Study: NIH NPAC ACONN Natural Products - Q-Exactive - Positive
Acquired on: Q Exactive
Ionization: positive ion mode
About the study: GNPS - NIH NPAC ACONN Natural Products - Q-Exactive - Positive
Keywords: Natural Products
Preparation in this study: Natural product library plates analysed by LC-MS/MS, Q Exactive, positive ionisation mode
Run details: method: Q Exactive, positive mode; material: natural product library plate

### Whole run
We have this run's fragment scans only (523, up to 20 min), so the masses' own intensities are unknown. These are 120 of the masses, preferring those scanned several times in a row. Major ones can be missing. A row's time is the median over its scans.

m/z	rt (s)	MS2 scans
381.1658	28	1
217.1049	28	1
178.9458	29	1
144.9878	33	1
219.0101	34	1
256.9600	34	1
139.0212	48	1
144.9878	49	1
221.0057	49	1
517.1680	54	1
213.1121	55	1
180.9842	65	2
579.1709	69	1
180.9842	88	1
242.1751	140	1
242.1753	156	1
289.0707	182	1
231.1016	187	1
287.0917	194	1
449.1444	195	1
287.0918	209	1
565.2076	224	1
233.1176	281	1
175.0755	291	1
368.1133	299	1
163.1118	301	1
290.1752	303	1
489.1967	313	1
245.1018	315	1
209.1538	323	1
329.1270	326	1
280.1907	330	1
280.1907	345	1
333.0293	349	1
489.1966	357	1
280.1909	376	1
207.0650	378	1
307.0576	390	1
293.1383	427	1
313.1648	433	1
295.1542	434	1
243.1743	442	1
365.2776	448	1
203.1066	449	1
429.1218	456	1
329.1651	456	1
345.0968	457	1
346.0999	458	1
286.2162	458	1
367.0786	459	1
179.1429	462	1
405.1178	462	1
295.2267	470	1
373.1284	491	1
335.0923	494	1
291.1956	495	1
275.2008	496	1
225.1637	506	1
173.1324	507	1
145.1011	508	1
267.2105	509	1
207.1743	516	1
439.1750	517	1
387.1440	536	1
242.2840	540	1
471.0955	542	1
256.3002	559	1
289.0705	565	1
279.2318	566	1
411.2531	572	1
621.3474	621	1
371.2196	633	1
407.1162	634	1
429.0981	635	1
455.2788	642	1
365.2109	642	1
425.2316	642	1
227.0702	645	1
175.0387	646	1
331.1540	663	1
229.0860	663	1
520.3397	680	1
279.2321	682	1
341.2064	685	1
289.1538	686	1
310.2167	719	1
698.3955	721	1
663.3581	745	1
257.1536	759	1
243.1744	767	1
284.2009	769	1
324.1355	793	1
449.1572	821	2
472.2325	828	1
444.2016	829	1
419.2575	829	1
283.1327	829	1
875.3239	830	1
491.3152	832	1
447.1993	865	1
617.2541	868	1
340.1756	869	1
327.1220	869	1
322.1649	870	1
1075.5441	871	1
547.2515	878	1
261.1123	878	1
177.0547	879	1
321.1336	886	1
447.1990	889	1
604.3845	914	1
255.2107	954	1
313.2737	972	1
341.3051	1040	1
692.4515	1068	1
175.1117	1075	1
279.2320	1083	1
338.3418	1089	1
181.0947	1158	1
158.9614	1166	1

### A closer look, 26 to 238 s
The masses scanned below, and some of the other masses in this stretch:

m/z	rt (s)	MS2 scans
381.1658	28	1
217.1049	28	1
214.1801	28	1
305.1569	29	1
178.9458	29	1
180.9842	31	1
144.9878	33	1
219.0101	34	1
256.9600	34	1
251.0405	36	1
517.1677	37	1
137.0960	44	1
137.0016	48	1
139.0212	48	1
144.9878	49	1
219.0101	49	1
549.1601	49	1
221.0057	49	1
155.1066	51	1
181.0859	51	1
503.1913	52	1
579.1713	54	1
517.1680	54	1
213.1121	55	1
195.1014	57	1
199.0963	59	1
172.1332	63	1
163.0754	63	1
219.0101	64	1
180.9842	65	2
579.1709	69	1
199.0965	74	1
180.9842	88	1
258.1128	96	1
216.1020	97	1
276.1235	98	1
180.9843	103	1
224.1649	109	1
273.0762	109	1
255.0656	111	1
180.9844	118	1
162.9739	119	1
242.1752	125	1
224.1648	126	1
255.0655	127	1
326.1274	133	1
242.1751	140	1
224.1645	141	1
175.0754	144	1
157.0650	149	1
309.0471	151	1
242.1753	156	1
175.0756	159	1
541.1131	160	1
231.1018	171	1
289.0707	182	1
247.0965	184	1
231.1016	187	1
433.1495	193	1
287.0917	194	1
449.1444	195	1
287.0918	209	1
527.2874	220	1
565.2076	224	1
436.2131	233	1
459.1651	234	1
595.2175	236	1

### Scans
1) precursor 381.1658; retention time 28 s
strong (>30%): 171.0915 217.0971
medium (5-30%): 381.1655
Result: Tentative composition C18H25N2O7+. Confidence 0.54.
Annotated peaks: 171.0915 = C11H11N2+; 217.0971 = C12H13N2O2+; 381.1655 = C18H25N2O7+ (precursor)

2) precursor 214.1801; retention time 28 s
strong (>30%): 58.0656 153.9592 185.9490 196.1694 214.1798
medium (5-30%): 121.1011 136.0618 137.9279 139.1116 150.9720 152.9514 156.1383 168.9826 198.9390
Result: C12H24NO2+; most likely C12H23NO2 as [M+H]+. No structure assigned.

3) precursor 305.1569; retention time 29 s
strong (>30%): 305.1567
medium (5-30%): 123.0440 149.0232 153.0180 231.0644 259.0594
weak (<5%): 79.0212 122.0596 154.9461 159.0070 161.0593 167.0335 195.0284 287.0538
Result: Small ions: 123.0440 C7H7O2+, 122.0596 C7H8NO+.

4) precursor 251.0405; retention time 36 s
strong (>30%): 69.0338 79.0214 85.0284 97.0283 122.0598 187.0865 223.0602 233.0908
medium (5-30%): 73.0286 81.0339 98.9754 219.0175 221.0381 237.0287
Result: Small ions: 85.0284 C4H5O2+, 73.0286 C3H5O2+.

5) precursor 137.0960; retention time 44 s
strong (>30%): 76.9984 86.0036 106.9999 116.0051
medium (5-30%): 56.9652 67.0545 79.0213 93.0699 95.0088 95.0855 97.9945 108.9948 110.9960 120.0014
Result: Tentative composition C9H13O+. May be an in-source fragment. Some main peaks are unassigned, so the spectrum may be mixed.

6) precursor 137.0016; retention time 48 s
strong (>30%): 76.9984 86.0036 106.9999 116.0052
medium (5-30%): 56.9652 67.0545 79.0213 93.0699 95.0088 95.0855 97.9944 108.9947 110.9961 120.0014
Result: Unassigned.

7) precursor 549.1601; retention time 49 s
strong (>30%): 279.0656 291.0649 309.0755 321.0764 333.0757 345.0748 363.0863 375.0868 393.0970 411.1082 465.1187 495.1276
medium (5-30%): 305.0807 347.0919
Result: C26H29O13+; most likely C26H28O13 as [M+H]+. No structure assigned. Confidence 0.97. Likely class: Flavonoids.
Annotated peaks: 279.0656 = C17H11O4+; 291.0649 = C18H11O4+; 305.0807 = C19H13O4+; 309.0755 = C18H13O5+; 321.0764 = C19H13O5+; 411.1082 = C22H19O8+; 465.1187 = C25H21O9+; 495.1276 = C26H23O10+ (loss of 3 H2O)
Ranked candidates for C26H28O13 [M+H]+: Chrysin 6-C-arabinoside 8-C-glucoside, O=c1cc(-c2ccccc2)oc2c(C3OC(CO)C(O)C(O)C3O)c(O)c(C3OCC(O)C(O)C3O)c(O)c12 (12%); Chrysin 6-C-glucoside 8-C-arabinoside, O=c1cc(-c2ccccc2)oc2c(C3OCC(O)C(O)C3O)c(O)c(C3OC(CO)C(O)C(O)C3O)c(O)c12 (11%); O=c1cc(-c2ccccc2)oc2c(C3OC(CO)C(O)C3O)c(O)c(C3OC(CO)C(O)C(O)C3O)c(O)c12 (6%); O=c1cc(-c2ccccc2)oc2c(C3OC(CO)C(O)C(O)C3O)c(O)c(C3OC(CO)C(O)C3O)c(O)c12 (6%); not listed (65%)

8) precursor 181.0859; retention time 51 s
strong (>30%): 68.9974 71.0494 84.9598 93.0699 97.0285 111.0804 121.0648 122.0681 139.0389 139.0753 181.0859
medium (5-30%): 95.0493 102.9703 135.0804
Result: Ion formula C10H13O3+; adduct and structure open. Confidence 1.00.
Annotated peaks: 68.9974 = C3HO2+; 71.0494 = C4H7O+; 93.0699 = C7H9+ (loss of C3H4O3); 95.0493 = C6H7O+ (loss of C4H6O2); 97.0285 = C5H5O2+ (loss of C5H8O); 111.0804 = C7H11O+ (loss of C3H2O2); 121.0648 = C8H9O+ (loss of C2H4O2); 135.0804 = C9H11O+ (loss of CH2O2); 139.0389 = C7H7O3+ (loss of C3H6); 139.0753 = C8H11O2+ (loss of C2H2O); 181.0859 = C10H13O3+ (precursor)

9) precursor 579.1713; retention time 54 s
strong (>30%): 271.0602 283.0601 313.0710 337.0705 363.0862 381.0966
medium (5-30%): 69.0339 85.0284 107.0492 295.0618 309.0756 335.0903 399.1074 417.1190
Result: [M+H]+ of C27H30O14; a weak lead is Rhoifolin, CC1OC(OC2C(Oc3cc(O)c4c(=O)cc(-c5ccc(O)cc5)oc4c3)OC(CO)C(O)C2O)C(O)C(O)C1O or something close to it. Confidence 0.63.
Annotated peaks: 69.0339 = C4H5O+; 85.0284 = C4H5O2+; 107.0492 = C7H7O+; 271.0602 = C15H11O5+; 283.0601 = C16H11O5+; 309.0756 = C18H13O5+; 313.0710 = C17H13O6+; 335.0903 = C20H15O5+; 337.0705 = C19H13O6+; 381.0966 = C21H17O7+; 399.1074 = C21H19O8+; 417.1190 = C21H21O9+

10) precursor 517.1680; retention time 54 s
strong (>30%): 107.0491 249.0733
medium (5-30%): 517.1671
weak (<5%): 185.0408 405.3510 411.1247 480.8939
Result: [M+Na]+ of C24H30O11; a weak lead is CC(O)C(O)(Cc1ccc(O)cc1)C(=O)OCc1ccc(OC2OC(CO)C(O)C(O)C2O)cc1 or something close to it. Confidence 0.55. Likely class: Organooxygen compounds.
Annotated peaks: 107.0491 = C7H7O+; 249.0733 = C11H14NaO5+; 517.1671 = C24H30NaO11+ (precursor)

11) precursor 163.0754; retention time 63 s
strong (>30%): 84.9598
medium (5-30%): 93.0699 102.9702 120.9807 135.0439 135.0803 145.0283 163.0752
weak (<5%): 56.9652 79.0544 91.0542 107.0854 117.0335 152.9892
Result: Ion formula C10H11O2+; adduct and structure open. Another ion of the same compound would help confirm this. Some main peaks are unassigned, so the spectrum may be mixed.

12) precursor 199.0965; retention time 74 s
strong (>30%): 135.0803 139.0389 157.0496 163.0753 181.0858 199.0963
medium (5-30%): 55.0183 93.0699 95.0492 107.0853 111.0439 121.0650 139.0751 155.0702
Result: C10H15O4+; most likely C10H14O4 as [M+H]+. No structure assigned. Confidence 0.92.
Annotated peaks: 55.0183 = C3H3O+; 93.0699 = C7H9+; 95.0492 = C6H7O+; 107.0853 = C8H11+ (loss of C2H4O4); 111.0439 = C6H7O2+ (loss of C4H8O2); 121.0650 = C8H9O+ (loss of C2H6O3); 135.0803 = C9H11O+ (loss of CH2O2 + H2O); 139.0389 = C7H7O3+ (loss of C3H8O); 139.0751 = C8H11O2+ (loss of C2H4O2); 155.0702 = C8H11O3+ (loss of C2H4O); 157.0496 = C7H9O4+ (loss of C3H6); 163.0753 = C10H11O2+ (loss of 2 H2O); 181.0858 = C10H13O3+ (loss of H2O); 199.0963 = C10H15O4+ (precursor)

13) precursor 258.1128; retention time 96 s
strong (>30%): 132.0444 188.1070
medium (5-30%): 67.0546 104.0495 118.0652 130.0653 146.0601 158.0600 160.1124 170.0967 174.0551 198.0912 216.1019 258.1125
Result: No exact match. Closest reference: Obscurolide A2, CC(O)C=CC1OC(=O)CC1Nc1ccc(C=O)cc1 ([M+H]+ 276.1230), shifted by -18.0106 (-H2O). That gives C15H16NO3+. The scaffold is a hypothesis.
Annotated peaks: 104.0495 = C7H6N+; 118.0652 = C8H8N+; 130.0653 = C9H8N+; 132.0444 = C8H6NO+; 146.0601 = C9H8NO+; 158.0600 = C10H8NO+; 160.1124 = C11H14N+ (loss of C4H2O3); 170.0967 = C12H12N+ (loss of C3H4O3); 174.0551 = C10H8NO2+ (loss of C5H8O); 188.1070 = C12H14NO+ (loss of C3H2O2); 198.0912 = C13H12NO+ (loss of C2H4O2); 216.1019 = C13H14NO2+ (loss of C2H2O); 258.1125 = C15H16NO3+ (precursor)

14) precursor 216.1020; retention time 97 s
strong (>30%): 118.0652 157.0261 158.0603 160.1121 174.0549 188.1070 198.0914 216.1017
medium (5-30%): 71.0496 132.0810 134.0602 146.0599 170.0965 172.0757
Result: Ion formula C13H14NO2+; adduct and structure open. Confidence 0.97.
Annotated peaks: 71.0496 = C4H7O+; 118.0652 = C8H8N+ (loss of C5H6O2); 132.0810 = C9H10N+ (loss of C4H4O2); 134.0602 = C8H8NO+ (loss of C5H6O); 146.0599 = C9H8NO+ (loss of C4H6O); 158.0603 = C10H8NO+ (loss of C3H6O); 160.1121 = C11H14N+ (loss of C2O2); 170.0965 = C12H12N+ (loss of CH2O2); 172.0757 = C11H10NO+ (loss of C2H4O); 174.0549 = C10H8NO2+ (loss of C3H6); 188.1070 = C12H14NO+ (loss of CO); 198.0914 = C13H12NO+ (loss of H2O); 216.1017 = C13H14NO2+ (precursor)

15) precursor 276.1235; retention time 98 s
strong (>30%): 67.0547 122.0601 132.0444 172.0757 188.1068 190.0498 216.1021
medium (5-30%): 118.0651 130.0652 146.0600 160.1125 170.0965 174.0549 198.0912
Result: Tentative: Obscurolide A2 (C15H17NO4, [M+H]+), C(=CC1OC(=O)CC1Nc1ccc(C=O)cc1)C(C)O, or a close isomer.
Annotated peaks: 118.0651 = C8H8N+; 122.0601 = C7H8NO+; 130.0652 = C9H8N+; 132.0444 = C8H6NO+; 146.0600 = C9H8NO+; 160.1125 = C11H14N+; 170.0965 = C12H12N+; 174.0549 = C10H8NO2+; 188.1068 = C12H14NO+ (loss of C3H4O3); 190.0498 = C10H8NO3+ (loss of C5H10O); 198.0912 = C13H12NO+ (loss of C2H6O3); 216.1021 = C13H14NO2+ (loss of C2H4O2)

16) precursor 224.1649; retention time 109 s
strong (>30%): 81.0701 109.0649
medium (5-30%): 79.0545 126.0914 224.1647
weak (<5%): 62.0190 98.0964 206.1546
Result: C13H22NO2+; most likely C13H21NO2 as [M+H]+. No structure assigned. Confidence 0.84.
Annotated peaks: 79.0545 = C6H7+; 81.0701 = C6H9+; 109.0649 = C7H9O+; 126.0914 = C7H12NO+ (loss of C6H10O); 224.1647 = C13H22NO2+ (precursor)

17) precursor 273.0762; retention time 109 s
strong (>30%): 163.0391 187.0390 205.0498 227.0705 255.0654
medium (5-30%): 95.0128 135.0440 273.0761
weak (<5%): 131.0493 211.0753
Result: C15H13O5+; most likely C15H12O5 as [M+H]+. No structure assigned. Confidence 0.94. Likely class: Benzofurans.
Annotated peaks: 95.0128 = C5H3O2+; 135.0440 = C8H7O2+; 163.0391 = C9H7O3+; 187.0390 = C11H7O3+ (loss of C4H6O2); 205.0498 = C11H9O4+ (loss of C4H4O); 227.0705 = C14H11O3+ (loss of CH2O2); 255.0654 = C15H11O4+ (loss of H2O); 273.0761 = C15H13O5+ (precursor)
Ranked candidates for C15H12O5 [M+H]+: Isopestacin, Cc1cc(O)c2c(c1)C(c1c(O)cccc1O)OC2=O (19%); Cc1cc(O)c2c(c1)C(=O)OC2c1c(O)cccc1O (15%); 1,6,10-trihydroxy-8-methyl-6H-benzo[c][1]benzoxepin-11-one, Cc1cc(O)c2c(c1)C(O)Oc1cccc(O)c1C2=O (5%); 2,3-bis(furan-2-ylmethylidene)-4-oxopentanoic acid, CC(=O)C(=Cc1ccco1)C(=Cc1ccco1)C(=O)O (3%); not listed (58%)

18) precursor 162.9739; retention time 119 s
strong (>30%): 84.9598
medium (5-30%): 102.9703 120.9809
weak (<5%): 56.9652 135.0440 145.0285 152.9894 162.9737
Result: Reads as inorganic or metal-containing ion. Confidence 0.80.

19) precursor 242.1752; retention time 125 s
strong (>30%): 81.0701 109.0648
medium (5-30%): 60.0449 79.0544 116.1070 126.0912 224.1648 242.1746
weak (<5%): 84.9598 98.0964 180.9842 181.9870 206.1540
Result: C13H24NO3+; most likely C13H23NO3 as [M+H]+. No structure assigned. Confidence 0.97. Likely class: Fatty Acyls.
Annotated peaks: 60.0449 = C2H6NO+; 79.0544 = C6H7+; 81.0701 = C6H9+; 98.0964 = C6H12N+; 109.0648 = C7H9O+; 116.1070 = C6H14NO+; 126.0912 = C7H12NO+; 224.1648 = C13H22NO2+ (loss of H2O); 242.1746 = C13H24NO3+ (precursor)

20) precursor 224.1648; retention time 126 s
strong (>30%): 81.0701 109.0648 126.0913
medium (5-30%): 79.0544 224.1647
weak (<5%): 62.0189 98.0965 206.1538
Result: Elutes with scan 19, and together they fit one molecule, C13H23NO3, as [M+H]+ there and [M+H-H2O]+ here. The ion is then C13H22NO2+.
Annotated peaks: 79.0544 = C6H7+; 81.0701 = C6H9+; 109.0648 = C7H9O+; 126.0913 = C7H12NO+ (loss of C6H10O); 224.1647 = C13H22NO2+ (precursor)

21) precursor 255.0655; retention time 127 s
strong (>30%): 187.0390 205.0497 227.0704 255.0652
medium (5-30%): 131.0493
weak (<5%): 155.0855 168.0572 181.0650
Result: Ion formula C15H11O4+; adduct and structure open. Confidence 0.99.
Annotated peaks: 131.0493 = C9H7O+; 187.0390 = C11H7O3+ (loss of C4H4O); 205.0497 = C11H9O4+ (loss of C4H2); 227.0704 = C14H11O3+ (loss of CO); 255.0652 = C15H11O4+ (precursor)

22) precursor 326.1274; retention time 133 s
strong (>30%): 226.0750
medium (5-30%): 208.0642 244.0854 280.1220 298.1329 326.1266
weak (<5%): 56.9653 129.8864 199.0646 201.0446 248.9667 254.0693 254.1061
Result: Candidate ion formulas, none certain: C12H24NO7S+, score 0.18. Neutral losses: CH2O2 to 280.1220.

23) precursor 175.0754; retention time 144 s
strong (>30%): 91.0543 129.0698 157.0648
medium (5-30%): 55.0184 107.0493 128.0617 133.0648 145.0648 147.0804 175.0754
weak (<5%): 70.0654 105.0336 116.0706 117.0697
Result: C11H11O2+; most likely C11H10O2 as [M+H]+. No structure assigned. Confidence 0.80.
Annotated peaks: 55.0184 = C3H3O+; 91.0543 = C7H7+ (loss of C4H4O2); 107.0493 = C7H7O+ (loss of C4H4O); 129.0698 = C10H9+ (loss of CH2O2); 133.0648 = C9H9O+ (loss of C2H2O); 145.0648 = C10H9O+ (loss of CH2O); 147.0804 = C10H11O+ (loss of CO); 157.0648 = C11H9O+ (loss of H2O); 175.0754 = C11H11O2+ (precursor)

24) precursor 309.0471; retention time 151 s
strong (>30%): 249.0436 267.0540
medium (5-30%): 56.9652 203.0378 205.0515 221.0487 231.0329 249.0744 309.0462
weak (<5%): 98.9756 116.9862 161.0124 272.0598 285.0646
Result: Reads as calcium adduct ion (CaC13H17O4S+). Confidence 0.57.

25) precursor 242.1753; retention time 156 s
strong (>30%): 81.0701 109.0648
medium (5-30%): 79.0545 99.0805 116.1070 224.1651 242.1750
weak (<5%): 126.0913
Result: C13H24NO3+; most likely C13H23NO3 as [M+H]+. No structure assigned. Confidence 0.98. Likely class: Fatty Acyls.
Annotated peaks: 79.0545 = C6H7+; 81.0701 = C6H9+; 99.0805 = C6H11O+; 109.0648 = C7H9O+; 116.1070 = C6H14NO+; 224.1651 = C13H22NO2+ (loss of H2O); 242.1750 = C13H24NO3+ (precursor)

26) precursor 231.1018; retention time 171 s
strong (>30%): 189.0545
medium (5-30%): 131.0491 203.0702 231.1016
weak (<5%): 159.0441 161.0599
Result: Ion formula C14H15O3+; adduct and structure open. Confidence 1.00. Likely class: Coumarins and derivatives.
Annotated peaks: 131.0491 = C9H7O+; 189.0545 = C11H9O3+ (loss of C3H6); 203.0702 = C12H11O3+ (loss of C2H4); 231.1016 = C14H15O3+ (precursor)
Ranked candidates for C14H14O3 [M+H]+: C=C(C)Cc1c(OC)ccc2ccc(=O)oc12 (in silico) (10%); CC=CCc1c(OC)ccc2ccc(=O)oc12 (in silico) (5%); not listed (85%)

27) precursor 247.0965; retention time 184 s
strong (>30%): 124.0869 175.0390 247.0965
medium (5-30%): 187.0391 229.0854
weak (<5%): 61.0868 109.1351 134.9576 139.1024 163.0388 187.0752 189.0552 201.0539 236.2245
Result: Tentative composition C14H15O4+. Confidence 0.76.
Annotated peaks: 175.0390 = C10H7O3+ (loss of C4H8O); 187.0391 = C11H7O3+ (loss of C3H8O); 187.0752 = C12H11O2+ (loss of C2H4O2); 229.0854 = C14H13O3+ (loss of H2O); 247.0965 = C14H15O4+ (precursor)
Ranked candidates for C14H14O4 [M+H]+: columbianetin, CC(C)(O)C1Cc2c(ccc3ccc(=O)oc23)O1 (25%); CC1(C)Oc2ccc3ccc(=O)oc3c2CC1O (19%); Marmesin, CC(C)(O)C1Cc2cc3ccc(=O)oc3cc2O1 (16%); Aegelinol, CC1(C)Oc2cc3oc(=O)ccc3cc2CC1O (3%); not listed (37%)

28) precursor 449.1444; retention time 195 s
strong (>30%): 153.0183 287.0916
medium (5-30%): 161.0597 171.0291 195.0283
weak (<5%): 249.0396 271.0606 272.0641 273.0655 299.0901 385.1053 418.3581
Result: [M+H]+ of C22H24O10; probably Isosakuranin, COc1ccc(C2CC(=O)c3c(O)cc(OC4OC(CO)C(O)C(O)C4O)cc3O2)cc1 or a near isomer. Confidence 0.89.
Annotated peaks: 153.0183 = C7H5O4+; 161.0597 = C10H9O2+; 171.0291 = C7H7O5+; 195.0283 = C9H7O5+; 287.0916 = C16H15O5+
Ranked candidates for C22H24O10 [M+H]+: Isosakuranin, COc1ccc(C2CC(=O)c3c(O)cc(OC4OC(CO)C(O)C(O)C4O)cc3O2)cc1 (10%); not listed (90%)

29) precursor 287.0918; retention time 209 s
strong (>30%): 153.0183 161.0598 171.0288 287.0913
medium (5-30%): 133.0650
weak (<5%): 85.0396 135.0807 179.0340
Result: [M+H]+ of isosakuranetin (C16H14O5); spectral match. COc1ccc(C2CC(=O)c3c(O)cc(O)cc3O2)cc1.
Annotated peaks: 133.0650 = C9H9O+; 135.0807 = C9H11O+; 153.0183 = C7H5O4+; 161.0598 = C10H9O2+; 171.0288 = C7H7O5+; 179.0340 = C9H7O4+ (piece *C1CC(=O)c2c(O)cc(O)cc2O1); 287.0913 = C16H15O5+ (precursor)

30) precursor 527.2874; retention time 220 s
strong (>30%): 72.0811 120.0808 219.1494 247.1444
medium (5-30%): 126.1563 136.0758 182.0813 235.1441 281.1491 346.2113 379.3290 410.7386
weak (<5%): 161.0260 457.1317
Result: [M+H]+ of C28H38N4O6; a weak lead is Val-Phe-Val-Tyr, CC(C)C(N)C(=O)NC(Cc1ccccc1)C(=O)NC(C(=O)NC(Cc1ccc(O)cc1)C(=O)O)C(C)C or something close to it. Confidence 0.53.
Annotated peaks: 72.0811 = C4H10N+; 120.0808 = C8H10N+; 136.0758 = C8H10NO+; 182.0813 = C9H12NO3+; 219.1494 = C13H19N2O+; 235.1441 = C13H19N2O2+; 247.1444 = C14H19N2O2+; 281.1491 = C14H21N2O4+; 346.2113 = C19H28N3O3+

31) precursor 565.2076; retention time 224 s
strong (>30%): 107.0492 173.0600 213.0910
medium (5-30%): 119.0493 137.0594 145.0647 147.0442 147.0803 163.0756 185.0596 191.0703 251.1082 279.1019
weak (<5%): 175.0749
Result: Candidate ion formulas, none certain: C31H33O10+, score 0.73. The first would be C31H32O10 as [M+H]+. Assuming C31H33O10+: assigned ions: 279.1019 C18H15O3+, 213.0910 C14H13O2+, 191.0703 C11H11O3+, 185.0596 C12H9O2+, 175.0749 C11H11O2+, 173.0600 C11H9O2+, 163.0756 C10H11O2+, 147.0803 C10H11O+, 147.0442 C9H7O2+, 145.0647 C10H9O+, 137.0594 C8H9O2+, 119.0493 C8H7O+, 107.0492 C7H7O+.

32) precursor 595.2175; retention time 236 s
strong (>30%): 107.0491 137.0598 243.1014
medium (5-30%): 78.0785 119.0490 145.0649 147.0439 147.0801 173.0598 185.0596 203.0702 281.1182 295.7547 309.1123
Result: Tentative composition C32H35O11+. Confidence 0.56.
Annotated peaks: 107.0491 = C7H7O+; 119.0490 = C8H7O+; 137.0598 = C8H9O2+; 145.0649 = C10H9O+; 147.0439 = C9H7O2+; 147.0801 = C10H11O+; 173.0598 = C11H9O2+; 185.0596 = C12H9O2+; 203.0702 = C12H11O3+; 243.1014 = C15H15O3+; 309.1123 = C19H17O4+

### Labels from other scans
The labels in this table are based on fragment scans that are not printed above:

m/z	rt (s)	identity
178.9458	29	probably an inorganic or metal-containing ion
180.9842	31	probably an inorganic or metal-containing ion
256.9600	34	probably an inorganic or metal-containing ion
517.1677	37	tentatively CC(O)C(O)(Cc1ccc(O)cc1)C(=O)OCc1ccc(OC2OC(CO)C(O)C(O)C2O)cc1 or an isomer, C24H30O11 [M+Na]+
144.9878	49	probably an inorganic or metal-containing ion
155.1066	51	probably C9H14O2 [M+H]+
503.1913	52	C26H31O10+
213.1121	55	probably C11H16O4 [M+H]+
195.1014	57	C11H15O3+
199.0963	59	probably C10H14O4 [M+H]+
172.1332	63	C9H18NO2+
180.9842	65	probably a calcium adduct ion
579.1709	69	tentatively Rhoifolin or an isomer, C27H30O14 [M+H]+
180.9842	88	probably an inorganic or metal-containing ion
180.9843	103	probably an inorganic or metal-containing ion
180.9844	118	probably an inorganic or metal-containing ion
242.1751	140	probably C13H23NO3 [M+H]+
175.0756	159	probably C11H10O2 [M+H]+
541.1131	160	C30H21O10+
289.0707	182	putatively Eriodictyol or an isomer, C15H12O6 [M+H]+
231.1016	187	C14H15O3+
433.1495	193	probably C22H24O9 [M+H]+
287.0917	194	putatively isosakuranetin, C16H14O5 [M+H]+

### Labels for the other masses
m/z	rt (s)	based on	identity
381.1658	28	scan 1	tentatively C18H25N2O7+
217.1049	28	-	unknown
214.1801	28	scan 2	probably C12H23NO2 [M+H]+
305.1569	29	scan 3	unknown
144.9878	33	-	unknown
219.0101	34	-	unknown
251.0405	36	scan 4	unknown
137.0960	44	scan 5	tentatively C9H13O+ (the spectrum may be mixed)
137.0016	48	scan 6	unknown
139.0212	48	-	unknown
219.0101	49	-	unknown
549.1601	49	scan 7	probably C26H28O13 [M+H]+
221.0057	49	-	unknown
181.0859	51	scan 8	C10H13O3+
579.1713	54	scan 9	tentatively Rhoifolin or an isomer, C27H30O14 [M+H]+
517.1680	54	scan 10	tentatively CC(O)C(O)(Cc1ccc(O)cc1)C(=O)OCc1ccc(OC2OC(CO)C(O)C(O)C2O)cc1 or an isomer, C24H30O11 [M+Na]+
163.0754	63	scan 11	probably C10H11O2+ (the spectrum may be mixed)
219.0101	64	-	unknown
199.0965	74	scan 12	probably C10H14O4 [M+H]+
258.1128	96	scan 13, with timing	probably [M+H-H2O]+ of the molecule that gives 276.1235 (tentatively Obscurolide A2 or an isomer)
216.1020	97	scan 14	C13H14NO2+
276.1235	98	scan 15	tentatively Obscurolide A2 or an isomer, C15H17NO4 [M+H]+
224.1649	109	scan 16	probably C13H21NO2 [M+H]+
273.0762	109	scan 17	probably C15H12O5 [M+H]+
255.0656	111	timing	probably [M+H-H2O]+ of the molecule that gives 273.0762 (C15H12O5)
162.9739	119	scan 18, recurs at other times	probably an inorganic or metal-containing ion (perhaps background, or a peak's tail)
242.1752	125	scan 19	probably C13H23NO3 [M+H]+
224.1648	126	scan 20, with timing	probably [M+H-H2O]+ of the molecule that gives 242.1752 (C13H23NO3)
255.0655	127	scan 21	C15H11O4+
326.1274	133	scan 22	unknown
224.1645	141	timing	probably [M+H-H2O]+ of the molecule that gives 242.1751 (C13H23NO3)
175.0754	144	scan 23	probably C11H10O2 [M+H]+
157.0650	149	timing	probably [M+H-H2O]+ of the molecule that gives 175.0754 (C11H10O2)
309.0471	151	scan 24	probably a calcium adduct ion
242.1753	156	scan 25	probably C13H23NO3 [M+H]+
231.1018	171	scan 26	C14H15O3+
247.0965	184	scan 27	tentatively C14H15O4+
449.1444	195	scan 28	likely Isosakuranin or an isomer, C22H24O10 [M+H]+
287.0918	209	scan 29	putatively isosakuranetin, C16H14O5 [M+H]+
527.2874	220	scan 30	tentatively Val-Phe-Val-Tyr or an isomer, C28H38N4O6 [M+H]+
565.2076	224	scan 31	unknown
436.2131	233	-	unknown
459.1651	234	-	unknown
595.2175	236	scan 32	tentatively C32H35O11+

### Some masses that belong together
- At 98 s, 2 masses probably come from one molecule, tentatively Obscurolide A2 or an isomer (C15H17NO4): 276.1235 [M+H]+ and 258.1128 [M+H-H2O]+.
- At 109 s, 2 masses probably come from one molecule, C15H12O5: 273.0762 [M+H]+ and 255.0656 [M+H-H2O]+.
- At 125 s, 2 masses probably come from one molecule, C13H23NO3: 242.1752 [M+H]+ and 224.1648 [M+H-H2O]+.
- At 140 s, 2 masses probably come from one molecule, C13H23NO3: 242.1751 [M+H]+ and 224.1645 [M+H-H2O]+.
- At 144 s, 2 masses probably come from one molecule, C11H10O2: 175.0754 [M+H]+ and 157.0650 [M+H-H2O]+.